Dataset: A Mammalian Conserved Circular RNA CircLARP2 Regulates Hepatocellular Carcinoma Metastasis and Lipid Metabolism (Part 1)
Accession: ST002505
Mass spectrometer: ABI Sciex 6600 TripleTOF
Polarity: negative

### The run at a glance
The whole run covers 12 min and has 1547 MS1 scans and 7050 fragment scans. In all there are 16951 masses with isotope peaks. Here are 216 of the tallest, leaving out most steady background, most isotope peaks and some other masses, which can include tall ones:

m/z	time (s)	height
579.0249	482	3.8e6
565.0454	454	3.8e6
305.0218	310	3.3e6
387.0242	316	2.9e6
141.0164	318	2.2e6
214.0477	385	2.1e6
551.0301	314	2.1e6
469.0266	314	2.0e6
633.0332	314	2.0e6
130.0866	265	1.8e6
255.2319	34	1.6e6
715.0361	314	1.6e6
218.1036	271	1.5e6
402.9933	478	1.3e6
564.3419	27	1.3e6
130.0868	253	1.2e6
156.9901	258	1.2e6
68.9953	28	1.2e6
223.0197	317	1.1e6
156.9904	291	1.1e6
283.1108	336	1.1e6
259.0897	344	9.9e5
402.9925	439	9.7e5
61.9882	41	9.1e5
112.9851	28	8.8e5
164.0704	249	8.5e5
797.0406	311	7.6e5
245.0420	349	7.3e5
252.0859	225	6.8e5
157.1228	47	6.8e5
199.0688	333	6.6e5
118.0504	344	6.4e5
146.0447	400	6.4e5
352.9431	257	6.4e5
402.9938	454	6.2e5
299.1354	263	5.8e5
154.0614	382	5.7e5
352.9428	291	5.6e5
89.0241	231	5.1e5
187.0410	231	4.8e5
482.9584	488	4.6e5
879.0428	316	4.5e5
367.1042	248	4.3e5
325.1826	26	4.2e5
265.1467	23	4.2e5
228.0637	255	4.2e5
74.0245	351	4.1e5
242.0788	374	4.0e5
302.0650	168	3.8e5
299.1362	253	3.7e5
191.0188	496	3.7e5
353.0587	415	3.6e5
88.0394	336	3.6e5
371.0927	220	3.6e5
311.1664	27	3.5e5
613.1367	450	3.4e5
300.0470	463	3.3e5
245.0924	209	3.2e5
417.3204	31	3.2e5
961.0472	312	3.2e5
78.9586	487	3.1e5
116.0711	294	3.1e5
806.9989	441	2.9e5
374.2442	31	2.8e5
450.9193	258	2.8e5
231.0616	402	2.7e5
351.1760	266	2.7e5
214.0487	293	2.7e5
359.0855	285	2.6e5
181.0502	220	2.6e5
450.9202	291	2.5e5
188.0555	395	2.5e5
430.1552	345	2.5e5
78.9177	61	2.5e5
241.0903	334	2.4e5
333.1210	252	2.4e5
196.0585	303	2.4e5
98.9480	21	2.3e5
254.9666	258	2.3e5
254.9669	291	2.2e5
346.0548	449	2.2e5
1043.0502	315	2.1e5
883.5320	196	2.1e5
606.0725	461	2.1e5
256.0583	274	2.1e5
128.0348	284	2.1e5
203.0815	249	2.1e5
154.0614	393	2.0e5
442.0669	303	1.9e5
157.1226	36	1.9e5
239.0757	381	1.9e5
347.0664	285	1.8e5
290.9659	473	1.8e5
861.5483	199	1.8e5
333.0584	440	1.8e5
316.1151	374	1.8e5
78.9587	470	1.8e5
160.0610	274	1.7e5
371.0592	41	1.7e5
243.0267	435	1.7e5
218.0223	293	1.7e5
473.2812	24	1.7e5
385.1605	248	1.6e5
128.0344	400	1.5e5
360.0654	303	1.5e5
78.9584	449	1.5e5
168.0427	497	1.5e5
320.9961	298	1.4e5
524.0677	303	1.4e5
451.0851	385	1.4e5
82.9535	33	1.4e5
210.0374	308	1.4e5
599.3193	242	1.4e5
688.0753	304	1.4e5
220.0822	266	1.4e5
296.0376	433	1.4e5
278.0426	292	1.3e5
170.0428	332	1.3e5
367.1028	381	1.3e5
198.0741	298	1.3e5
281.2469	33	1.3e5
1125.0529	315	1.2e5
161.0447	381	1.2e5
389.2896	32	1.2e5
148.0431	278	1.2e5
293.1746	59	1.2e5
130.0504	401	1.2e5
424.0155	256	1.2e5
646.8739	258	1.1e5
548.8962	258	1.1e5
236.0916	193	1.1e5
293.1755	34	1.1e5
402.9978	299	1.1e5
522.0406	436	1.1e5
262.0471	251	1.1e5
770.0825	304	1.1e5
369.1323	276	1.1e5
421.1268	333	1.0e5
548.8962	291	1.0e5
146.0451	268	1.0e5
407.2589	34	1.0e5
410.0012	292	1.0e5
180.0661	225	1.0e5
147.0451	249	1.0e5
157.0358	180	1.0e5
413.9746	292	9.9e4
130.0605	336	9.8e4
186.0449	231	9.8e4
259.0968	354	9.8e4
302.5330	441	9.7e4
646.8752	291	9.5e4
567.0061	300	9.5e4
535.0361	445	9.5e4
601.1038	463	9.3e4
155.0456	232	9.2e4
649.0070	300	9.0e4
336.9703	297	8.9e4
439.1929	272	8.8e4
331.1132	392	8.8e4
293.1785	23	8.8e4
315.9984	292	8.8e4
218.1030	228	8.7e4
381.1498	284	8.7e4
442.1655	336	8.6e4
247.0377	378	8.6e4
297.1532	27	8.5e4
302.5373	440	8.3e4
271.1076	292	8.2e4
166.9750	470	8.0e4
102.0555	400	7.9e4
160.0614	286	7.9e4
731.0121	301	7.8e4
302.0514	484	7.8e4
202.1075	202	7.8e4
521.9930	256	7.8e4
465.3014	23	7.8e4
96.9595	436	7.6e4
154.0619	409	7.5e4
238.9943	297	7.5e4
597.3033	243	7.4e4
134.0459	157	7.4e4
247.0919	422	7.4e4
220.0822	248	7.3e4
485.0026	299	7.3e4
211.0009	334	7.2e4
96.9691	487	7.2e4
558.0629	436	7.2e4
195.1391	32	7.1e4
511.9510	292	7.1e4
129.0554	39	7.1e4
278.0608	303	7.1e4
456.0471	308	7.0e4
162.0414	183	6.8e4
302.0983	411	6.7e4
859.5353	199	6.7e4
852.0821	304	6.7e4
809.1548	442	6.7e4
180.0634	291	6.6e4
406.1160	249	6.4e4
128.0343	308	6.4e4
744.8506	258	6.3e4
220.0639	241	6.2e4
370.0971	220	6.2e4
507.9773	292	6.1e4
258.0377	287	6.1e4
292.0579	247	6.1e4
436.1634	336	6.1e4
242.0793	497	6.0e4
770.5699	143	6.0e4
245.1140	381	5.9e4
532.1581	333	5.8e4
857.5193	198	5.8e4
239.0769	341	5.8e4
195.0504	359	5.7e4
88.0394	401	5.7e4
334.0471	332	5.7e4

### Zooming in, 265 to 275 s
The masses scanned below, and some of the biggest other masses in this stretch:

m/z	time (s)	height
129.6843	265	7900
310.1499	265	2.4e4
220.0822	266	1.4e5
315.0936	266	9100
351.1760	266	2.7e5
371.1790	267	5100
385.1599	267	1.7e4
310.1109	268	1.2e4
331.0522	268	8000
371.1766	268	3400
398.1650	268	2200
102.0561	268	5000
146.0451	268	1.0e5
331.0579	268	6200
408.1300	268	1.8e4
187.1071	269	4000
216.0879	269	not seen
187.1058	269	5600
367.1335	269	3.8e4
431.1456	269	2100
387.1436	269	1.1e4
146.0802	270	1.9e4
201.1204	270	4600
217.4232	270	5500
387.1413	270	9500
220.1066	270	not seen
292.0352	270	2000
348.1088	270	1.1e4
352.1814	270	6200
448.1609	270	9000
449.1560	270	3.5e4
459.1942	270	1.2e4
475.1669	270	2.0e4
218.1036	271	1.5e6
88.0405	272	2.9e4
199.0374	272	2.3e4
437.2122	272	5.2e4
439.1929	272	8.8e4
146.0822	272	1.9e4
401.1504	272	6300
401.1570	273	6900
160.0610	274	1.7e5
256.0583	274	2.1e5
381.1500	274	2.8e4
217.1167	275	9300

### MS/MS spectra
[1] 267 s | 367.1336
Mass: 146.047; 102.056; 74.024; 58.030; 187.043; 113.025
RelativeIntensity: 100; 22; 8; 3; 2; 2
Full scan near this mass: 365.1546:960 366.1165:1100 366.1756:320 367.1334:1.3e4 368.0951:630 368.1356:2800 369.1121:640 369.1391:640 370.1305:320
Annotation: Formula candidates: C17H23N2O5S- 0.47. By mass alone: 102.056 C4H8NO2-, 74.024 C2H4NO2-.

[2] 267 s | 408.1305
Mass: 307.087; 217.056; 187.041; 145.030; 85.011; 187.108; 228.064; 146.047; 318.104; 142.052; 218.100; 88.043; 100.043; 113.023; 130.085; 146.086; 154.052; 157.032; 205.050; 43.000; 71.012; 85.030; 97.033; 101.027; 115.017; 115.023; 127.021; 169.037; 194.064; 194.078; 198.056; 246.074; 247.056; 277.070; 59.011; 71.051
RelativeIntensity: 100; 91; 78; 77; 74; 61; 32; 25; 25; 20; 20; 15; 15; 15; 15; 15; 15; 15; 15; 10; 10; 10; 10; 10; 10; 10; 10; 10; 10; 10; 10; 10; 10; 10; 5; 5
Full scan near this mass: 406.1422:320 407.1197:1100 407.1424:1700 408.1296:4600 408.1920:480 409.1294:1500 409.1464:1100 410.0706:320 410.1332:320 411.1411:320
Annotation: Mass differences fit C8H13NO5 to 205.050. By mass alone: 85.030 C4H5O2-, 71.051 C4H7O-.

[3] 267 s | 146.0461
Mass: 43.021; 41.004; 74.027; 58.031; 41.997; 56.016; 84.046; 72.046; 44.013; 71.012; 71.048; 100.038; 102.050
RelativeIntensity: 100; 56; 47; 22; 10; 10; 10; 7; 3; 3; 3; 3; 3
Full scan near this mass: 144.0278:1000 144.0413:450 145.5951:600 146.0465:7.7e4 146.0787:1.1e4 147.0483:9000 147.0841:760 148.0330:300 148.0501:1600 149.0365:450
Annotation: The ion is C5H8NO4-. May be an in-source fragment. Some main peaks are unassigned, so the spectrum may be mixed.

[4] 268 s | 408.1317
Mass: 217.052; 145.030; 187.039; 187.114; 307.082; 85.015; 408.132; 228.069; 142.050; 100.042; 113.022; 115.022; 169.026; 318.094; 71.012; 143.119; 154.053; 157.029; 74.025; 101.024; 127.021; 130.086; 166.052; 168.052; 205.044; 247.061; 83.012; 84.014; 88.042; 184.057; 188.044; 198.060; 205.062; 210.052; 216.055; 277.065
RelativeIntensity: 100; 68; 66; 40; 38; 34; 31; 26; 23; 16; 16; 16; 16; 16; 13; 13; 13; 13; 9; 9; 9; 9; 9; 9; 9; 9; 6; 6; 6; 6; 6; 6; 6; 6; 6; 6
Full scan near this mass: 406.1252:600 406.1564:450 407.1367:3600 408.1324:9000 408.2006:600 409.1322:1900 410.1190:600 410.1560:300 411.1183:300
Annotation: Mass differences fit C6H12O6 to 228.069. By mass alone: 74.025 C2H4NO2-.

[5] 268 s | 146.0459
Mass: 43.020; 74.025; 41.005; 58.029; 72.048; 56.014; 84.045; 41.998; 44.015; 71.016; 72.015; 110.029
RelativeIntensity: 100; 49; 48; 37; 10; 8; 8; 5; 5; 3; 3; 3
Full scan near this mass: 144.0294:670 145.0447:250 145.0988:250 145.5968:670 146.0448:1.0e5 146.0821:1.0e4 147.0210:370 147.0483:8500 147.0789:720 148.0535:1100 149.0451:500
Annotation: The ion is C5H8NO4-. Confidence 1.00. Likely class: Carboxylic acids and derivatives. May be an in-source fragment.
Annotated peaks:
  41.998 CNO-
  43.020 C2H3O-
  44.015 CH2NO-
  56.014 C2H2NO-
  58.029 C2H4NO-
  74.025 C2H4NO2-
  84.045 C4H6NO-

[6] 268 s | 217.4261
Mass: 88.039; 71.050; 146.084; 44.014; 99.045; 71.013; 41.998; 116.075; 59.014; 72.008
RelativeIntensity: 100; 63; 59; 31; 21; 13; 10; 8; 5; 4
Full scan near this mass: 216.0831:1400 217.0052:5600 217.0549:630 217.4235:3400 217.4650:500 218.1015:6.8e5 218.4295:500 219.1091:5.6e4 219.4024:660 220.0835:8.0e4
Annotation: Not annotated. The spectrum may be mixed.

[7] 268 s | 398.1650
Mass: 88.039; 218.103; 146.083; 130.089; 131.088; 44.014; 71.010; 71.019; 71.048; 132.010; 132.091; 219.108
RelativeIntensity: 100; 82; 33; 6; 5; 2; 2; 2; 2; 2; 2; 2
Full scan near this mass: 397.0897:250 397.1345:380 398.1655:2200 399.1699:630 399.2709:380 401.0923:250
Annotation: Mass differences fit C6H12O6 to 218.103. By mass alone: 146.083 C6H12NO3-, 88.039 C3H6NO2-.

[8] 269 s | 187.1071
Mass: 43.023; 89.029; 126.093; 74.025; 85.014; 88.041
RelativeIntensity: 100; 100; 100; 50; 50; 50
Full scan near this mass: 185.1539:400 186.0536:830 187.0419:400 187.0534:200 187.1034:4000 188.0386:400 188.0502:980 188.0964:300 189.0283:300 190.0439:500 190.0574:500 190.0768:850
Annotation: The ion is C8H15N2O3-. This scan alone may not settle the call. Some main peaks are unassigned, so the spectrum may be mixed.

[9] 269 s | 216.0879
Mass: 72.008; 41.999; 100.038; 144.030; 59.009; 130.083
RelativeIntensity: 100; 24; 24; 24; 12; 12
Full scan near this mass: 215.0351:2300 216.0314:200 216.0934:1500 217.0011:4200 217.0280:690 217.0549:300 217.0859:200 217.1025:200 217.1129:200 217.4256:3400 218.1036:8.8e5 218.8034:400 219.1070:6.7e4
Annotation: Likely formula C9H15NO5 ([M-H]-, ion C9H14NO5-). Confidence 0.88.
Annotated peaks:
  41.999 CNO-
  72.008 C2H2NO2-
  144.030 C5H6NO4-

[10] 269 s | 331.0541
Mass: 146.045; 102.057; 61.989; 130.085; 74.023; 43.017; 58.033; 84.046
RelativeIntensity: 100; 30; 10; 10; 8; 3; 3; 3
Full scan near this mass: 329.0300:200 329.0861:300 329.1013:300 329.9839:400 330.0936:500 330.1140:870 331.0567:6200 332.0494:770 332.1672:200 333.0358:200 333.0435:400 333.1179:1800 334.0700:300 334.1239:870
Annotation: Formula candidates: C11H15N4O4S2- 0.21. By mass alone: 102.057 C4H8NO2-.

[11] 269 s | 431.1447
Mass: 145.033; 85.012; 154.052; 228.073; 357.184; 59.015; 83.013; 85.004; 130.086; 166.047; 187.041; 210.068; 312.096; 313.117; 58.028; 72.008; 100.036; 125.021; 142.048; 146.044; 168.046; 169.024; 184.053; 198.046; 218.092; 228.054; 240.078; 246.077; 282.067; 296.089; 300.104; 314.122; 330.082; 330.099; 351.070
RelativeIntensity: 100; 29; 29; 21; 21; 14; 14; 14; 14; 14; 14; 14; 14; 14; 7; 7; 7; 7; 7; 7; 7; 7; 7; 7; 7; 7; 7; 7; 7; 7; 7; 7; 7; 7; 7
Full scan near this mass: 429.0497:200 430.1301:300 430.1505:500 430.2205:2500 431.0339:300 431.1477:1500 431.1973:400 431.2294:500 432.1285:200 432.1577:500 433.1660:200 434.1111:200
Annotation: Formula candidates: C22H24FN2O4S- 0.09. By mass alone: 169.024 C6H5N2O4-, 72.008 C2H2NO2-.

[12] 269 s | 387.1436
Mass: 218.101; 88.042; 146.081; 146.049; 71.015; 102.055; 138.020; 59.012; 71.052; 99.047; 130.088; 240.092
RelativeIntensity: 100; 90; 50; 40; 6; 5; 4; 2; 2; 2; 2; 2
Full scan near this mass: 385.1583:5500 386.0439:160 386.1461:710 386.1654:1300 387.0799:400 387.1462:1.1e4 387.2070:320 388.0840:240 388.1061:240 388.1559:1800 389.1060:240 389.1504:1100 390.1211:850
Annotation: By mass alone: 146.081 C6H12NO3-, 71.015 C3H3O2-.

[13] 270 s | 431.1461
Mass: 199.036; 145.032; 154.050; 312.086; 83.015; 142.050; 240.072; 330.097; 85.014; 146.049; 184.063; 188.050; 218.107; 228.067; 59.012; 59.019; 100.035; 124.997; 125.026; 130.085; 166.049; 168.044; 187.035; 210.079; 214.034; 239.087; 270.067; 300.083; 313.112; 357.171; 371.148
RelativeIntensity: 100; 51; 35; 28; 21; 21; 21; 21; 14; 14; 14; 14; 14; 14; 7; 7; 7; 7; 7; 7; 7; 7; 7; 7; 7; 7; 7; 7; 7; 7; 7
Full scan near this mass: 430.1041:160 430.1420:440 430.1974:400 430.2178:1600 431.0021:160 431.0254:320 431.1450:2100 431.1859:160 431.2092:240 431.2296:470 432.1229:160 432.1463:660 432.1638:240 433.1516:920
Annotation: Mass differences fit C8H13NO5 to 228.067. By mass alone: 83.015 C4H3O2-.

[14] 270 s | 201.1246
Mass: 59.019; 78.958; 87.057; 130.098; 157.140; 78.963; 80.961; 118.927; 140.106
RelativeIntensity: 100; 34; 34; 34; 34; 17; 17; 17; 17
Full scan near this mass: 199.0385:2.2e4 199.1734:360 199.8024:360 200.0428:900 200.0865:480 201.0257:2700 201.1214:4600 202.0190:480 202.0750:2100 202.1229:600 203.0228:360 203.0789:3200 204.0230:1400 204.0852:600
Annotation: Best ion formula, uncertain: C9H17N2O3-. Some main peaks are unassigned, so the spectrum may be mixed.

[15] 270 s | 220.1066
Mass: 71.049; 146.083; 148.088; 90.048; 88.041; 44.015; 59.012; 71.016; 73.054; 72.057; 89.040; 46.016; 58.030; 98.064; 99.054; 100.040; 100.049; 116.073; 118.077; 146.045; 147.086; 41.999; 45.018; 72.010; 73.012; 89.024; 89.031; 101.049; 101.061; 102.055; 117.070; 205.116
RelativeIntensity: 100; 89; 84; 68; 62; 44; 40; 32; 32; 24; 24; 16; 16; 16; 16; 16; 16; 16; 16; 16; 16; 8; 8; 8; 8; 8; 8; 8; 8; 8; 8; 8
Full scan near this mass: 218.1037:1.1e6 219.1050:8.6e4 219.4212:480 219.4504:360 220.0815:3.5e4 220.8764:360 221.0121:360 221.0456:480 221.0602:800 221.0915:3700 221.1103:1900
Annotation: By mass alone: 146.083 C6H12NO3-, 116.073 C5H10NO2-, 102.055 C4H8NO2-, 100.040 C4H6NO2-, 88.041 C3H6NO2-, 72.010 C2H2NO2-, 58.030 C2H4NO-.

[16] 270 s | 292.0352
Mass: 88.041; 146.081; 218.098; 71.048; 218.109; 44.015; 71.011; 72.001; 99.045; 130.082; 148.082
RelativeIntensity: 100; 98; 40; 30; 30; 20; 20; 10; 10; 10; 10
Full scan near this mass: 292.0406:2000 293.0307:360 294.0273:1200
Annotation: The ion is C8H16Cl2NO6-. Another ion of the same compound would help confirm this. Confidence 0.95.
Annotated peaks:
  44.015 CH2NO-
  88.041 C3H6NO2-
  99.045 C5H7O2-
  146.081 C6H12NO3-

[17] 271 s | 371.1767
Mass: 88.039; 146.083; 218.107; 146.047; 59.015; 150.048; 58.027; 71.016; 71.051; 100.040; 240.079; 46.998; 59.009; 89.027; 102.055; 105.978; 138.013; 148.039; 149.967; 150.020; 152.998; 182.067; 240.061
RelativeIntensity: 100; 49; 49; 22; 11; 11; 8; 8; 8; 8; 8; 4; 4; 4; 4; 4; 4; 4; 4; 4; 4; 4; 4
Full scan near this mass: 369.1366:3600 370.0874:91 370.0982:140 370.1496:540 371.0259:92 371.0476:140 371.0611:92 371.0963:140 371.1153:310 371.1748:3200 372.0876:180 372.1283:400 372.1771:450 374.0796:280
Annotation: By mass alone: 146.083 C6H12NO3-, 100.040 C4H6NO2-, 88.039 C3H6NO2-, 71.051 C4H7O-.

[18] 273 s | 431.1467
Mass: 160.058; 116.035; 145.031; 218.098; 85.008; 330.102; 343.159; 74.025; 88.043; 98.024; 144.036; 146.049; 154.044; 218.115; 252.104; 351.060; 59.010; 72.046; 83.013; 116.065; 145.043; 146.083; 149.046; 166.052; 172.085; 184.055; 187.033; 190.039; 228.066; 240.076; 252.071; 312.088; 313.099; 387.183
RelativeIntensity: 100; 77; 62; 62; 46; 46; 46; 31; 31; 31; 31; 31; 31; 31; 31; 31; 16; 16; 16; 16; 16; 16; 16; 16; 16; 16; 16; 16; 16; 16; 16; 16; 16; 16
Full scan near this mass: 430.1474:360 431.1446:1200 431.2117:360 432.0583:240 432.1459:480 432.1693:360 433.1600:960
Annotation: Mass differences fit C8H13NO5 to 228.066. By mass alone: 146.083 C6H12NO3-, 116.035 C4H6NO3-, 74.025 C2H4NO2-, 72.046 C3H6NO-. Often a marker: 74.025 (glycinate); isomers are possible.

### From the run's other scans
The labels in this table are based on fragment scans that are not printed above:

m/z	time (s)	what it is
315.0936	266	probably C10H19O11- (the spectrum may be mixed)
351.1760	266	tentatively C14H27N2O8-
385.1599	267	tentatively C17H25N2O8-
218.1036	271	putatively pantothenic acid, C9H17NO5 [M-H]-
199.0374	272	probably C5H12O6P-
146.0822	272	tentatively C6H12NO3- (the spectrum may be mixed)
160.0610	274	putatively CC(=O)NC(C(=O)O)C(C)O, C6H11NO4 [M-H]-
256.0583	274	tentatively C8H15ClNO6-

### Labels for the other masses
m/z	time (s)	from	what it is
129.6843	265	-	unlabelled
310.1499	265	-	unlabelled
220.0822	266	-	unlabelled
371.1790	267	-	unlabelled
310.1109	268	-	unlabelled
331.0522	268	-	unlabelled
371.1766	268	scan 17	unlabelled
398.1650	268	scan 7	unlabelled
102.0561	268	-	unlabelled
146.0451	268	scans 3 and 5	probably C5H8NO4- (the spectrum may be mixed)
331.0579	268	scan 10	unlabelled
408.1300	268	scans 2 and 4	unlabelled
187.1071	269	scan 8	probably C8H15N2O3- (the spectrum may be mixed)
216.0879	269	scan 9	probably C9H15NO5 [M-H]- (not in the survey scan, so doubtful)
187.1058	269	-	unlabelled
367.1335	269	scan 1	unlabelled
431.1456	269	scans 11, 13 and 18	unlabelled
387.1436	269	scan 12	unlabelled
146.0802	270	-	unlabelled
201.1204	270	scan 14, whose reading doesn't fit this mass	unlabelled
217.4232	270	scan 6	unlabelled
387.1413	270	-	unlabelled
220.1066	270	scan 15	unlabelled
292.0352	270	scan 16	probably C8H16Cl2NO6-
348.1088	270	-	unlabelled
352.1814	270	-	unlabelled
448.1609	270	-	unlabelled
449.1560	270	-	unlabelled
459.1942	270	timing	probably [2M+Na-2H]- of the molecule that gives 218.1036 (putatively pantothenic acid)
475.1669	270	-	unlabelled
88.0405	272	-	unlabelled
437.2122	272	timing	probably [2M-H]- of the molecule that gives 218.1036 (putatively pantothenic acid)
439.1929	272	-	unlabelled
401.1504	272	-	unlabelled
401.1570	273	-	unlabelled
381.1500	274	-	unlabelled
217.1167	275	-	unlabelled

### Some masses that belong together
- At 271 s, 3 masses probably come from one molecule, putatively pantothenic acid (C9H17NO5): 218.1036 [M-H]-, 437.2122 [2M-H]- and 459.1942 [2M+Na-2H]-.